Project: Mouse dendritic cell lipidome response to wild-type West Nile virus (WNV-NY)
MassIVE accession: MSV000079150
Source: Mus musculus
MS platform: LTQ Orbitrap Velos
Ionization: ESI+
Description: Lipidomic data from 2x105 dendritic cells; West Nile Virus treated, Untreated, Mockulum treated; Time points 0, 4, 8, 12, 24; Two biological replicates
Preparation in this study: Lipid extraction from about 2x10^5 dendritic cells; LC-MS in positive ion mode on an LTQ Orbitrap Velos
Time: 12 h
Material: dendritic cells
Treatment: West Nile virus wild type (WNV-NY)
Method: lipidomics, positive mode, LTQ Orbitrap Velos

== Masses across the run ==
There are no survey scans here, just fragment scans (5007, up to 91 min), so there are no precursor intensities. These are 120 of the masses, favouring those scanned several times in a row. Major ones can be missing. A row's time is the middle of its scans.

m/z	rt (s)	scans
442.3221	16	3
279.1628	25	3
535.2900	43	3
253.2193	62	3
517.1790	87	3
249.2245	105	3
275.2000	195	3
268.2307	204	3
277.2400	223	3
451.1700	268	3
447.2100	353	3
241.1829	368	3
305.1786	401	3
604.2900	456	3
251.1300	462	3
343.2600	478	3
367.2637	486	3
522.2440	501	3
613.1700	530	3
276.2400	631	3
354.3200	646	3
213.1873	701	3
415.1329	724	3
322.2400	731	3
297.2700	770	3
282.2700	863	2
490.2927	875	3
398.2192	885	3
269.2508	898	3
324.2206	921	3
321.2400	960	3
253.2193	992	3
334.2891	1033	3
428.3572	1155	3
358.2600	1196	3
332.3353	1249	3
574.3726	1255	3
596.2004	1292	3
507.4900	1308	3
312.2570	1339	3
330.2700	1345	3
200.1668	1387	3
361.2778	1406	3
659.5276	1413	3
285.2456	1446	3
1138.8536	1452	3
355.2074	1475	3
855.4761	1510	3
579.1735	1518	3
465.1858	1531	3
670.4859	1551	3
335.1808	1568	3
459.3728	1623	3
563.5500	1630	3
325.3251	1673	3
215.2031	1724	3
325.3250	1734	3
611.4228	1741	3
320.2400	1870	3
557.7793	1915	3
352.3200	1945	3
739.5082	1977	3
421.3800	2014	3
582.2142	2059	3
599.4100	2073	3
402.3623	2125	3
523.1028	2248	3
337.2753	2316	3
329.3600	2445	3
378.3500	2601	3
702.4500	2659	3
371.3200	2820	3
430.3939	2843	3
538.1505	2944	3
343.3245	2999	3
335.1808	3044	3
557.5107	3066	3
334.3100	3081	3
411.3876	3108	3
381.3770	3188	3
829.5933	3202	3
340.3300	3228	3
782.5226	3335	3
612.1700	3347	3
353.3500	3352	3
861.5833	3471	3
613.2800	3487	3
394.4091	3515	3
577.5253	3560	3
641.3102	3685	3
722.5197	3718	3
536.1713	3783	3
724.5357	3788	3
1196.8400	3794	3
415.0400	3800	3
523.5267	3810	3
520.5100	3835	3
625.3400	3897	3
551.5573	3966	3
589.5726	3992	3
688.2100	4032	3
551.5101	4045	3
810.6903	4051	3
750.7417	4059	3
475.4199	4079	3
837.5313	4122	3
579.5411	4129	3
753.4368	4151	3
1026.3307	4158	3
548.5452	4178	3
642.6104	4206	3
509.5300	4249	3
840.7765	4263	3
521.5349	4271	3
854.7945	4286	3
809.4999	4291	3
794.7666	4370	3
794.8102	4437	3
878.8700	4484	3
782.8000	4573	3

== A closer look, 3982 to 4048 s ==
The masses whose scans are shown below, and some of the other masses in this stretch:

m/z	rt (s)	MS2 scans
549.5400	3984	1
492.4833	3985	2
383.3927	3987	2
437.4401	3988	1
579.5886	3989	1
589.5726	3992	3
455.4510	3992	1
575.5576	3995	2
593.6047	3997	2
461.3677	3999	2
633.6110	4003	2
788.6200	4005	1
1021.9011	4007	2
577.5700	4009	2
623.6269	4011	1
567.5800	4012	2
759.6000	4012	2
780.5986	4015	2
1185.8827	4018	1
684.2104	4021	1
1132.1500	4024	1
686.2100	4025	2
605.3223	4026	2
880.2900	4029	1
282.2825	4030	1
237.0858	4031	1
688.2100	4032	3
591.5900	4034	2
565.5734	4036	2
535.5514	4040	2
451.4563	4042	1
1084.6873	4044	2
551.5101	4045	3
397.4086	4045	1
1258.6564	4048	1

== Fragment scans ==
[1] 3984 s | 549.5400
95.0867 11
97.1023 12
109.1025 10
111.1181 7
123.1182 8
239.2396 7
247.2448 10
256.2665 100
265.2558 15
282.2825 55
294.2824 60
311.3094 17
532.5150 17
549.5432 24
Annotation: C35H69N2O2+; most likely C35H68N2O2 as [M+H]+. No structure assigned.
Candidates for C35H68N2O2 [M+H]+, with the chance of each:
- CCCCCCCCC=CCCCCCCCC(=O)NCNC(=O)CCCCCCCCCCCCCCC (in silico) 0.15
- none of these 0.85
Fragment ions:
- 95.0867 C7H11+
- 97.1023 C7H13+
- 109.1025 C8H13+
- 111.1181 C8H15+
- 123.1182 C9H15+
- 239.2396 C16H31O+
- 247.2448 C18H31+
- 256.2665 C16H34NO+
- 265.2558 C18H33O+
- 282.2825 C18H36NO+
- 294.2824 C19H36NO+
- 311.3094 C19H39N2O+
- 532.5150 C35H66NO2+ (NH3 lost)
- 549.5432 C35H69N2O2+ (precursor)

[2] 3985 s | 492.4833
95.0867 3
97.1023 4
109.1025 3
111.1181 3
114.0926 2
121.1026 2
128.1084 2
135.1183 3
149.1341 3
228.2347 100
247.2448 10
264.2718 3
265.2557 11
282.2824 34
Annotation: C32H62NO2+; most likely C32H61NO2 as [M+H]+. No structure assigned.
Candidates for C32H61NO2 [M+H]+, with the chance of each:
- CCCCCCCCC=CCCCCCCCC(=O)NC(=O)CCCCCCCCCCCCC (in silico) 0.20
- none of these 0.80
Fragment ions:
- 228.2347 C14H30NO+
- 247.2448 C18H31+
- 265.2557 C18H33O+
- 282.2824 C18H36NO+

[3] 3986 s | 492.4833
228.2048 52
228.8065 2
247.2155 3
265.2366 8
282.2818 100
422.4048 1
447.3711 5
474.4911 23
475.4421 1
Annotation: A weak lead: Cer 32:1;O2, C32H63NO3, [M+H-H2O]+.
Fragment ions:
- 282.2818 C18H36NO+

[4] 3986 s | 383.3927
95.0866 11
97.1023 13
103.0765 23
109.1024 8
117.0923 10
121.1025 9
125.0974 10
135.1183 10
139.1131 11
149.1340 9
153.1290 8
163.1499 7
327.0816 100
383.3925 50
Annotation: C25H51O2+; most likely C25H50O2 as [M+H]+. No structure assigned.

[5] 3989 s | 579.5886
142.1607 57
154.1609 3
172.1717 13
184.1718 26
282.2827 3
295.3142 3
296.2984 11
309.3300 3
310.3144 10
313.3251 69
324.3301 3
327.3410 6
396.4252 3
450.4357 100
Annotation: C37H75N2O2+; most likely C37H74N2O2 as [M+H]+. No structure assigned. Likely class: Fatty Acyls.
Fragment ions:
- 142.1607 C9H20N+
- 172.1717 C10H22NO+
- 184.1718 C11H22NO+
- 296.2984 C19H38NO+
- 310.3144 C20H40NO+
- 313.3251 C19H41N2O+
- 327.3410 C20H43N2O+
- 450.4357 C29H56NO2+ (C8H19N lost)

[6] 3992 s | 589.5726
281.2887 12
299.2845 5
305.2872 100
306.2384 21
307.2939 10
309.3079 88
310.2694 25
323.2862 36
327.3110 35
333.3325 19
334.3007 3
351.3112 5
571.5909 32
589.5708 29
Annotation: C38H73N2O2+; most likely C38H72N2O2 as [M+H]+. No structure assigned. This scan alone may not settle the call.
Candidates for C38H72N2O2 [M+H]+, with the chance of each:
- CCCCCC=CCC=CCCCCCCCC(=O)NCCNC(=O)CCCCCCCCCCCCCCCCC (in silico) 0.17
- none of these 0.83
Fragment ions:
- 281.2887 C19H37O+
- 305.2872 C21H37O+
- 333.3325 C22H41N2+
- 589.5708 C38H73N2O2+ (precursor)

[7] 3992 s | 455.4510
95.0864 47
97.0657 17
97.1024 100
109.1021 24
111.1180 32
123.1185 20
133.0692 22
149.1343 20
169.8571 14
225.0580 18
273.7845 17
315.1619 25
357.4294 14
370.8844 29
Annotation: Low-mass fragments fit 111.1180 C8H15+, 97.1024 C7H13+. Formula candidates: C29H59O3+, score 0.26. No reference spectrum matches.

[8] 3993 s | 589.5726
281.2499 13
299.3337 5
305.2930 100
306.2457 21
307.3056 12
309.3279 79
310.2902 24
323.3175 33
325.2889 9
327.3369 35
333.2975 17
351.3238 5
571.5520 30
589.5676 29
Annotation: C38H73N2O2+; most likely C38H72N2O2 as [M+H]+. No structure assigned. This scan alone may not settle the call.
Candidates for C38H72N2O2 [M+H]+, with the chance of each:
- CCCCCC=CCC=CCCCCCCCC(=O)NCCNC(=O)CCCCCCCCCCCCCCCCC (in silico) 0.17
- none of these 0.83
Fragment ions:
- 281.2499 C18H33O2+
- 299.3337 C20H43O+
- 306.2457 C19H32NO2+
- 307.3056 C21H39O+
- 309.3279 C20H41N2+
- 325.2889 C19H37N2O2+
- 327.3369 C20H43N2O+
- 333.2975 C21H37N2O+
- 589.5676 C38H73N2O2+ (precursor)

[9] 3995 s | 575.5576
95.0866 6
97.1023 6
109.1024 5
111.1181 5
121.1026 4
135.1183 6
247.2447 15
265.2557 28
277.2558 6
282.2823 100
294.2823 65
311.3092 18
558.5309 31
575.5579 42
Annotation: C37H71N2O2+; most likely C37H70N2O2 as [M+H]+. No structure assigned.
Candidates for C37H70N2O2 [M+H]+, with the chance of each:
- N-[[[(E)-octadec-9-enoyl]amino]methyl]octadec-9-enamide, CCCCCCCCC=CCCCCCCCC(=O)NCNC(=O)CCCCCCCC=CCCCCCCCC 0.43
- none of these 0.57
Fragment ions:
- 95.0866 C7H11+
- 97.1023 C7H13+
- 109.1024 C8H13+
- 111.1181 C8H15+
- 121.1026 C9H13+
- 135.1183 C10H15+
- 247.2447 C18H31+
- 265.2557 C18H33O+
- 277.2558 C19H33O+
- 282.2823 C18H36NO+
- 294.2823 C19H36NO+
- 311.3092 C19H39N2O+
- 558.5309 C37H68NO2+ (NH3 lost)
- 575.5579 C37H71N2O2+ (precursor)

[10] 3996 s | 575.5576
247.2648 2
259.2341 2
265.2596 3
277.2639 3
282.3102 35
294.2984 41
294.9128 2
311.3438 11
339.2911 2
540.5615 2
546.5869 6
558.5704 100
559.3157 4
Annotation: Ion formula C37H71N2O2+; adduct and structure open. This scan alone may not settle the call. Some main peaks are unassigned, so the spectrum may be mixed.

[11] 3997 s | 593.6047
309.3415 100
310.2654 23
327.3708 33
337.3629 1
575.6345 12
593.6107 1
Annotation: [M+H]+ of C38H76N2O2; probably CCCCCCCCCCCCCCCCCC(=O)NCCNC(=O)CCCCCCCCCCCCCCCCC or a near isomer. Likely class: Fatty Acyls. This scan alone may not settle the call.

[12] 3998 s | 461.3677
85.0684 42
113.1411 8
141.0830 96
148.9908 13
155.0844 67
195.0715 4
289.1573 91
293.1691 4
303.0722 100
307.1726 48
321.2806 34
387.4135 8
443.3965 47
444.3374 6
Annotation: Best ion formula, uncertain: C29H49O4+. This scan alone may not settle the call. Some main peaks are unassigned, so the spectrum may be mixed.

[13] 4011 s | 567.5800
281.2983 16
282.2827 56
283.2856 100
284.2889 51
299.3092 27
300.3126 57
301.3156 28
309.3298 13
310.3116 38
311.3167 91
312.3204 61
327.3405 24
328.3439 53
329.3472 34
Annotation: Best ion formula, uncertain: C36H73N2O2+. The selected precursor is its M+2 isotope peak.

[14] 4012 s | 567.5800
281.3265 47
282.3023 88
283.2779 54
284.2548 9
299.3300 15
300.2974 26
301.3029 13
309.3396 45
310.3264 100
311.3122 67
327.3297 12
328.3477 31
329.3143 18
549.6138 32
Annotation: Best ion formula, uncertain: C36H73N2O2+. The selected precursor is its M+2 isotope peak.

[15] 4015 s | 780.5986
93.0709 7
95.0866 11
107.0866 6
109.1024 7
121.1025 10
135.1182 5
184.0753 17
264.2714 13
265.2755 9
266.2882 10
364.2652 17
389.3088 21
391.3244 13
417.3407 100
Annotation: Ion formula C45H83NO7P+; adduct and structure open.
Fragment ions:
- 93.0709 C7H9+
- 95.0866 C7H11+
- 107.0866 C8H11+
- 109.1024 C8H13+
- 121.1025 C9H13+
- 135.1182 C10H15+
- 184.0753 C5H15NO4P+
- 264.2714 C18H34N+
- 266.2882 C18H36N+
- 389.3088 C25H41O3+
- 391.3244 C25H43O3+
- 417.3407 C27H45O3+

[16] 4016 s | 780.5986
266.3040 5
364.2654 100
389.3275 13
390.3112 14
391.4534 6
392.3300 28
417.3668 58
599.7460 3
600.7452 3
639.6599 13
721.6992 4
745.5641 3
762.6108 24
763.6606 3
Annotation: Best ion formula, uncertain: C45H83NO7P+.
Fragment ions:
- 392.3300 C21H47NO3P+

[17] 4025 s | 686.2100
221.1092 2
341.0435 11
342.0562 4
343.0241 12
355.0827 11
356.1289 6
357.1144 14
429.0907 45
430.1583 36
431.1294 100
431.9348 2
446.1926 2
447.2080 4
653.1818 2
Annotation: Likely siloxane background ion. This scan alone may not settle the call.

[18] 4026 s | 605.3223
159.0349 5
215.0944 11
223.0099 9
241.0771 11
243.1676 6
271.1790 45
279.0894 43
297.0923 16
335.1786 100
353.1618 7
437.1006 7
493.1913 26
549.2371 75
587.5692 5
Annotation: Likely Bis (2,4-di-tert-butylphenyl) pentaerythritol diphosphite, CC(C)(C)c1ccc(OP2OCC3(CO2)COP(Oc2ccc(C(C)(C)C)cc2C(C)(C)C)OC3)c(C(C)(C)C)c1 (C33H50O6P2, [M+H]+). This scan alone may not settle the call.
Candidates for C33H50O6P2 [M+H]+, with the chance of each:
- Bis (2,4-di-tert-butylphenyl) pentaerythritol diphosphite, CC(C)(C)c1ccc(OP2OCC3(CO2)COP(Oc2ccc(C(C)(C)C)cc2C(C)(C)C)OC3)c(C(C)(C)C)c1 0.73
- none of these 0.27
Fragment ions:
- 159.0349 C3H13O3P2+
- 241.0771 C8H19O4P2+
- 493.1913 C25H35O6P2+ (C8H16 lost)

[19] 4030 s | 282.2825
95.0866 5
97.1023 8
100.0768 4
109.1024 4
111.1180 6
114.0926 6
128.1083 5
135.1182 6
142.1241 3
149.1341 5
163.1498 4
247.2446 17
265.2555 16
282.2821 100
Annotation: A weak lead: FA 18:1 amide, C18H35NO, [M+H]+.
Fragment ions:
- 95.0866 C7H11+ (C11H25NO lost)
- 97.1023 C7H13+ (C11H23NO lost)
- 100.0768 C5H10NO+ (C13H26 lost)
- 109.1024 C8H13+ (C10H23NO lost)
- 111.1180 C8H15+ (C10H21NO lost)
- 114.0926 C6H12NO+ (C12H24 lost)
- 128.1083 C7H14NO+ (C11H22 lost)
- 135.1182 C10H15+
- 142.1241 C8H16NO+ (C10H20 lost)
- 149.1341 C11H17+
- 247.2446 C18H31+ (H2O + NH3 lost)
- 265.2555 C18H33O+ (NH3 lost)
- 282.2821 C18H36NO+ (precursor)

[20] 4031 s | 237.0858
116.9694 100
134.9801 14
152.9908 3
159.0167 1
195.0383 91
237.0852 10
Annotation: Likely calcium adduct ion: CaC8H21O3S+.

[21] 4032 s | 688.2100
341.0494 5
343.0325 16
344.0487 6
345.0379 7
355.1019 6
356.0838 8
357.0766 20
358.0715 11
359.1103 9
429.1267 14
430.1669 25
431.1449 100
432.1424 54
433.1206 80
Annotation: Formula candidates: C29H38NO18+, score 0.28; C36H34NO13+, score 0.10. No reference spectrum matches.

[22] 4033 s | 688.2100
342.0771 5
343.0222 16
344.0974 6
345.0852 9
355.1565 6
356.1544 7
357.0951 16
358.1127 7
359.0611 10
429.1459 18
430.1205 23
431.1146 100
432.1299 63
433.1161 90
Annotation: Formula candidates: C29H38NO18+, score 0.15. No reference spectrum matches.

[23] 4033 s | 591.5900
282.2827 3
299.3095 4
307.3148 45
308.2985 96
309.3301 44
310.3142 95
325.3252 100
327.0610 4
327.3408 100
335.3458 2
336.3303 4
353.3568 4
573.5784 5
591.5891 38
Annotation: [M+H]+ of C38H74N2O2; a weak lead is N-[2-[[(Z)-octadec-9-enoyl]amino]ethyl]octadecanamide, CCCCCCCCC=CCCCCCCCC(=O)NCCNC(=O)CCCCCCCCCCCCCCCCC or something close to it.
Fragment ions:
- 299.3095 C18H39N2O+
- 307.3148 C20H39N2+
- 308.2985 C20H38NO+
- 309.3301 C20H41N2+
- 310.3142 C20H40NO+
- 325.3252 C20H41N2O+
- 327.3408 C20H43N2O+
- 353.3568 C22H45N2O+
- 573.5784 C38H73N2O+ (H2O lost)
- 591.5891 C38H75N2O2+ (precursor)

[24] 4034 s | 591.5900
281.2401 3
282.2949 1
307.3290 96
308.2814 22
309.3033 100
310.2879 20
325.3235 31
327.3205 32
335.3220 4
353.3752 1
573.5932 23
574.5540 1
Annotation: [M+H]+ of C38H74N2O2; a weak lead is N-[2-[[(Z)-octadec-9-enoyl]amino]ethyl]octadecanamide, CCCCCCCCC=CCCCCCCCC(=O)NCCNC(=O)CCCCCCCCCCCCCCCCC or something close to it. This scan alone may not settle the call.
Fragment ions:
- 325.3235 C20H41N2O+

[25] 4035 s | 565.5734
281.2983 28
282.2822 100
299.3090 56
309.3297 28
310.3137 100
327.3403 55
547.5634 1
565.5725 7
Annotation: [M+H]+ of C36H72N2O2; probably N-[2-(hexadecanoylamino)ethyl]octadecanamide, CCCCCCCCCCCCCCCCCC(=O)NCCNC(=O)CCCCCCCCCCCCCCC or a near isomer. Likely class: Fatty Acyls.
Fragment ions:
- 281.2983 C18H37N2+
- 282.2822 C18H36NO+
- 299.3090 C18H39N2O+
- 309.3297 C20H41N2+
- 310.3137 C20H40NO+
- 327.3403 C20H43N2O+
- 565.5725 C36H73N2O2+ (precursor)

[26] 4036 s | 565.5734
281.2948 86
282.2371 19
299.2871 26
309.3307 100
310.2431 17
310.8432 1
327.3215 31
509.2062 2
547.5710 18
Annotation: [M+H]+ of C36H72N2O2; a weak lead is N-[2-(hexadecanoylamino)ethyl]octadecanamide, CCCCCCCCCCCCCCCCCC(=O)NCCNC(=O)CCCCCCCCCCCCCCC or something close to it. This scan alone may not settle the call.
Fragment ions:
- 281.2948 C18H37N2+
- 309.3307 C20H41N2+

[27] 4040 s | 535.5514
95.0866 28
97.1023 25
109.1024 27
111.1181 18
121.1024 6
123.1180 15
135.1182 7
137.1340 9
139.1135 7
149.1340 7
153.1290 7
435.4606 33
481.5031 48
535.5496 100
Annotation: Formula candidates: C36H71O2+, score 0.55. Under C36H71O2+: peaks explained: 481.5031 C32H65O2+, 435.4606 C30H59O+, 153.1290 C10H17O+, 149.1340 C11H17+, 139.1135 C9H15O+, 137.1340 C10H17+, 135.1182 C10H15+, 123.1180 C9H15+, 121.1024 C9H13+, 111.1181 C8H15+, 109.1024 C8H13+, 97.1023 C7H13+, 95.0866 C7H11+. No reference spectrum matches.

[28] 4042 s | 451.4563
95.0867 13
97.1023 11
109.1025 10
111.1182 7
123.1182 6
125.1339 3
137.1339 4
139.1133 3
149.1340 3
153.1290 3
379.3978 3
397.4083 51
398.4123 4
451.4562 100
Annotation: Formula candidates: C30H59O2+, score 0.53. Under C30H59O2+: assigned ions: 397.4083 C26H53O2+, 379.3978 C26H51O+, 153.1290 C10H17O+, 149.1340 C11H17+, 139.1133 C9H15O+, 137.1339 C10H17+, 125.1339 C9H17+, 123.1182 C9H15+, 111.1182 C8H15+, 109.1025 C8H13+, 97.1023 C7H13+, 95.0867 C7H11+. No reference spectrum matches.

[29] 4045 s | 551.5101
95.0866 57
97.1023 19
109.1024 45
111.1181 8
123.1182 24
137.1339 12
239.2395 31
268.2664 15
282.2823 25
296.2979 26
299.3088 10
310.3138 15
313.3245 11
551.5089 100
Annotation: Ion formula C35H67O4+; adduct and structure open. Likely class: Glycerolipids.
Fragment ions:
- 95.0866 C7H11+
- 97.1023 C7H13+
- 109.1024 C8H13+
- 111.1181 C8H15+
- 123.1182 C9H15+
- 137.1339 C10H17+
- 239.2395 C16H31O+
- 551.5089 C35H67O4+ (precursor)

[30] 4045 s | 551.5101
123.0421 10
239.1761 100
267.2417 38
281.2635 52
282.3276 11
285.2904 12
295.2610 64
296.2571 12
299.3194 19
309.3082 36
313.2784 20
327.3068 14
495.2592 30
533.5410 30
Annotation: Ion formula C35H67O4+; adduct and structure open. This scan alone may not settle the call. Some main peaks are unassigned, so the spectrum may be mixed.

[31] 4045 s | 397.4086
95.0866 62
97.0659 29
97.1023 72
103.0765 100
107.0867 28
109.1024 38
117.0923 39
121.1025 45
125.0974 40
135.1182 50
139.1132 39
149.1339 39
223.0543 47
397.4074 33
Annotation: Best ion formula, uncertain: C26H53O2+. This scan alone may not settle the call.
Fragment ions:
- 95.0866 C7H11+
- 97.0659 C6H9O+
- 97.1023 C7H13+
- 103.0765 C5H11O2+
- 107.0867 C8H11+
- 109.1024 C8H13+
- 117.0923 C6H13O2+
- 121.1025 C9H13+
- 125.0974 C8H13O+
- 135.1182 C10H15+
- 139.1132 C9H15O+
- 149.1339 C11H17+
- 397.4074 C26H53O2+ (precursor)

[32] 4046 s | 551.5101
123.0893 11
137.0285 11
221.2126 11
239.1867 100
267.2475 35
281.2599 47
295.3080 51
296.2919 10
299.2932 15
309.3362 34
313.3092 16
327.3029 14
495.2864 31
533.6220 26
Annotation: Ion formula C35H67O4+; adduct and structure open. This scan alone may not settle the call. Some main peaks are unassigned, so the spectrum may be mixed.

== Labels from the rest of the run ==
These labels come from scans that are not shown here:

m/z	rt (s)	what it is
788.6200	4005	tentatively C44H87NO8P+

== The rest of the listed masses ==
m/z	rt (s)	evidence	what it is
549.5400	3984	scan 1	probably C35H68N2O2 [M+H]+
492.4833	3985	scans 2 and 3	tentatively Cer 32:1;O2, C32H63NO3 [M+H-H2O]+
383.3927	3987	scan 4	probably C25H50O2 [M+H]+
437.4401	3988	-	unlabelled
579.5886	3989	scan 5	probably C37H74N2O2 [M+H]+
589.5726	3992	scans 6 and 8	probably C38H72N2O2 [M+H]+
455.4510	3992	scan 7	unlabelled
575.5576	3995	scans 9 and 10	probably C37H70N2O2 [M+H]+
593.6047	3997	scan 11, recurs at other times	likely CCCCCCCCCCCCCCCCCC(=O)NCCNC(=O)CCCCCCCCCCCCCCCCC or an isomer, C38H76N2O2 [M+H]+, usually a lab contaminant (perhaps background, or a peak's tail)
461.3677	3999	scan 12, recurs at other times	tentatively C29H49O4+ (the spectrum may be mixed) (perhaps background, or a peak's tail)
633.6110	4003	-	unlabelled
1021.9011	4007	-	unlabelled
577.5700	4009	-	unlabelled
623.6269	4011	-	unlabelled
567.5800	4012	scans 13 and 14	perhaps an isotope peak of C36H73N2O2+
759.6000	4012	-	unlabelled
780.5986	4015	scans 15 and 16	C45H83NO7P+
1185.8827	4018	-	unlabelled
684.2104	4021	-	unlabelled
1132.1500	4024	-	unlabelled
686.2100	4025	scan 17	probably a siloxane background ion
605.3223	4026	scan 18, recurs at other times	likely Bis (2,4-di-tert-butylphenyl) pentaerythritol diphosphite, C33H50O6P2 [M+H]+, usually a lab contaminant (perhaps background, or a peak's tail)
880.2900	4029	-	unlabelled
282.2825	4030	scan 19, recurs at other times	tentatively FA 18:1 amide, C18H35NO [M+H]+, usually a lab contaminant (perhaps background, or a peak's tail)
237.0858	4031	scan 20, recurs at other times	probably a calcium adduct ion (perhaps background, or a peak's tail)
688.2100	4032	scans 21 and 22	unlabelled
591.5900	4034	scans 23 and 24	tentatively N-[2-[[(Z)-octadec-9-enoyl]amino]ethyl]octadecanamide or an isomer, C38H74N2O2 [M+H]+, usually a lab contaminant
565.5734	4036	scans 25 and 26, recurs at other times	likely N-[2-(hexadecanoylamino)ethyl]octadecanamide or an isomer, C36H72N2O2 [M+H]+, usually a lab contaminant (perhaps background, or a peak's tail)
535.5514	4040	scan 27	unlabelled
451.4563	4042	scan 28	unlabelled
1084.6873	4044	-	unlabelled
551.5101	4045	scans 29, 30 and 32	C35H67O4+
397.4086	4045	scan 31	tentatively C26H53O2+
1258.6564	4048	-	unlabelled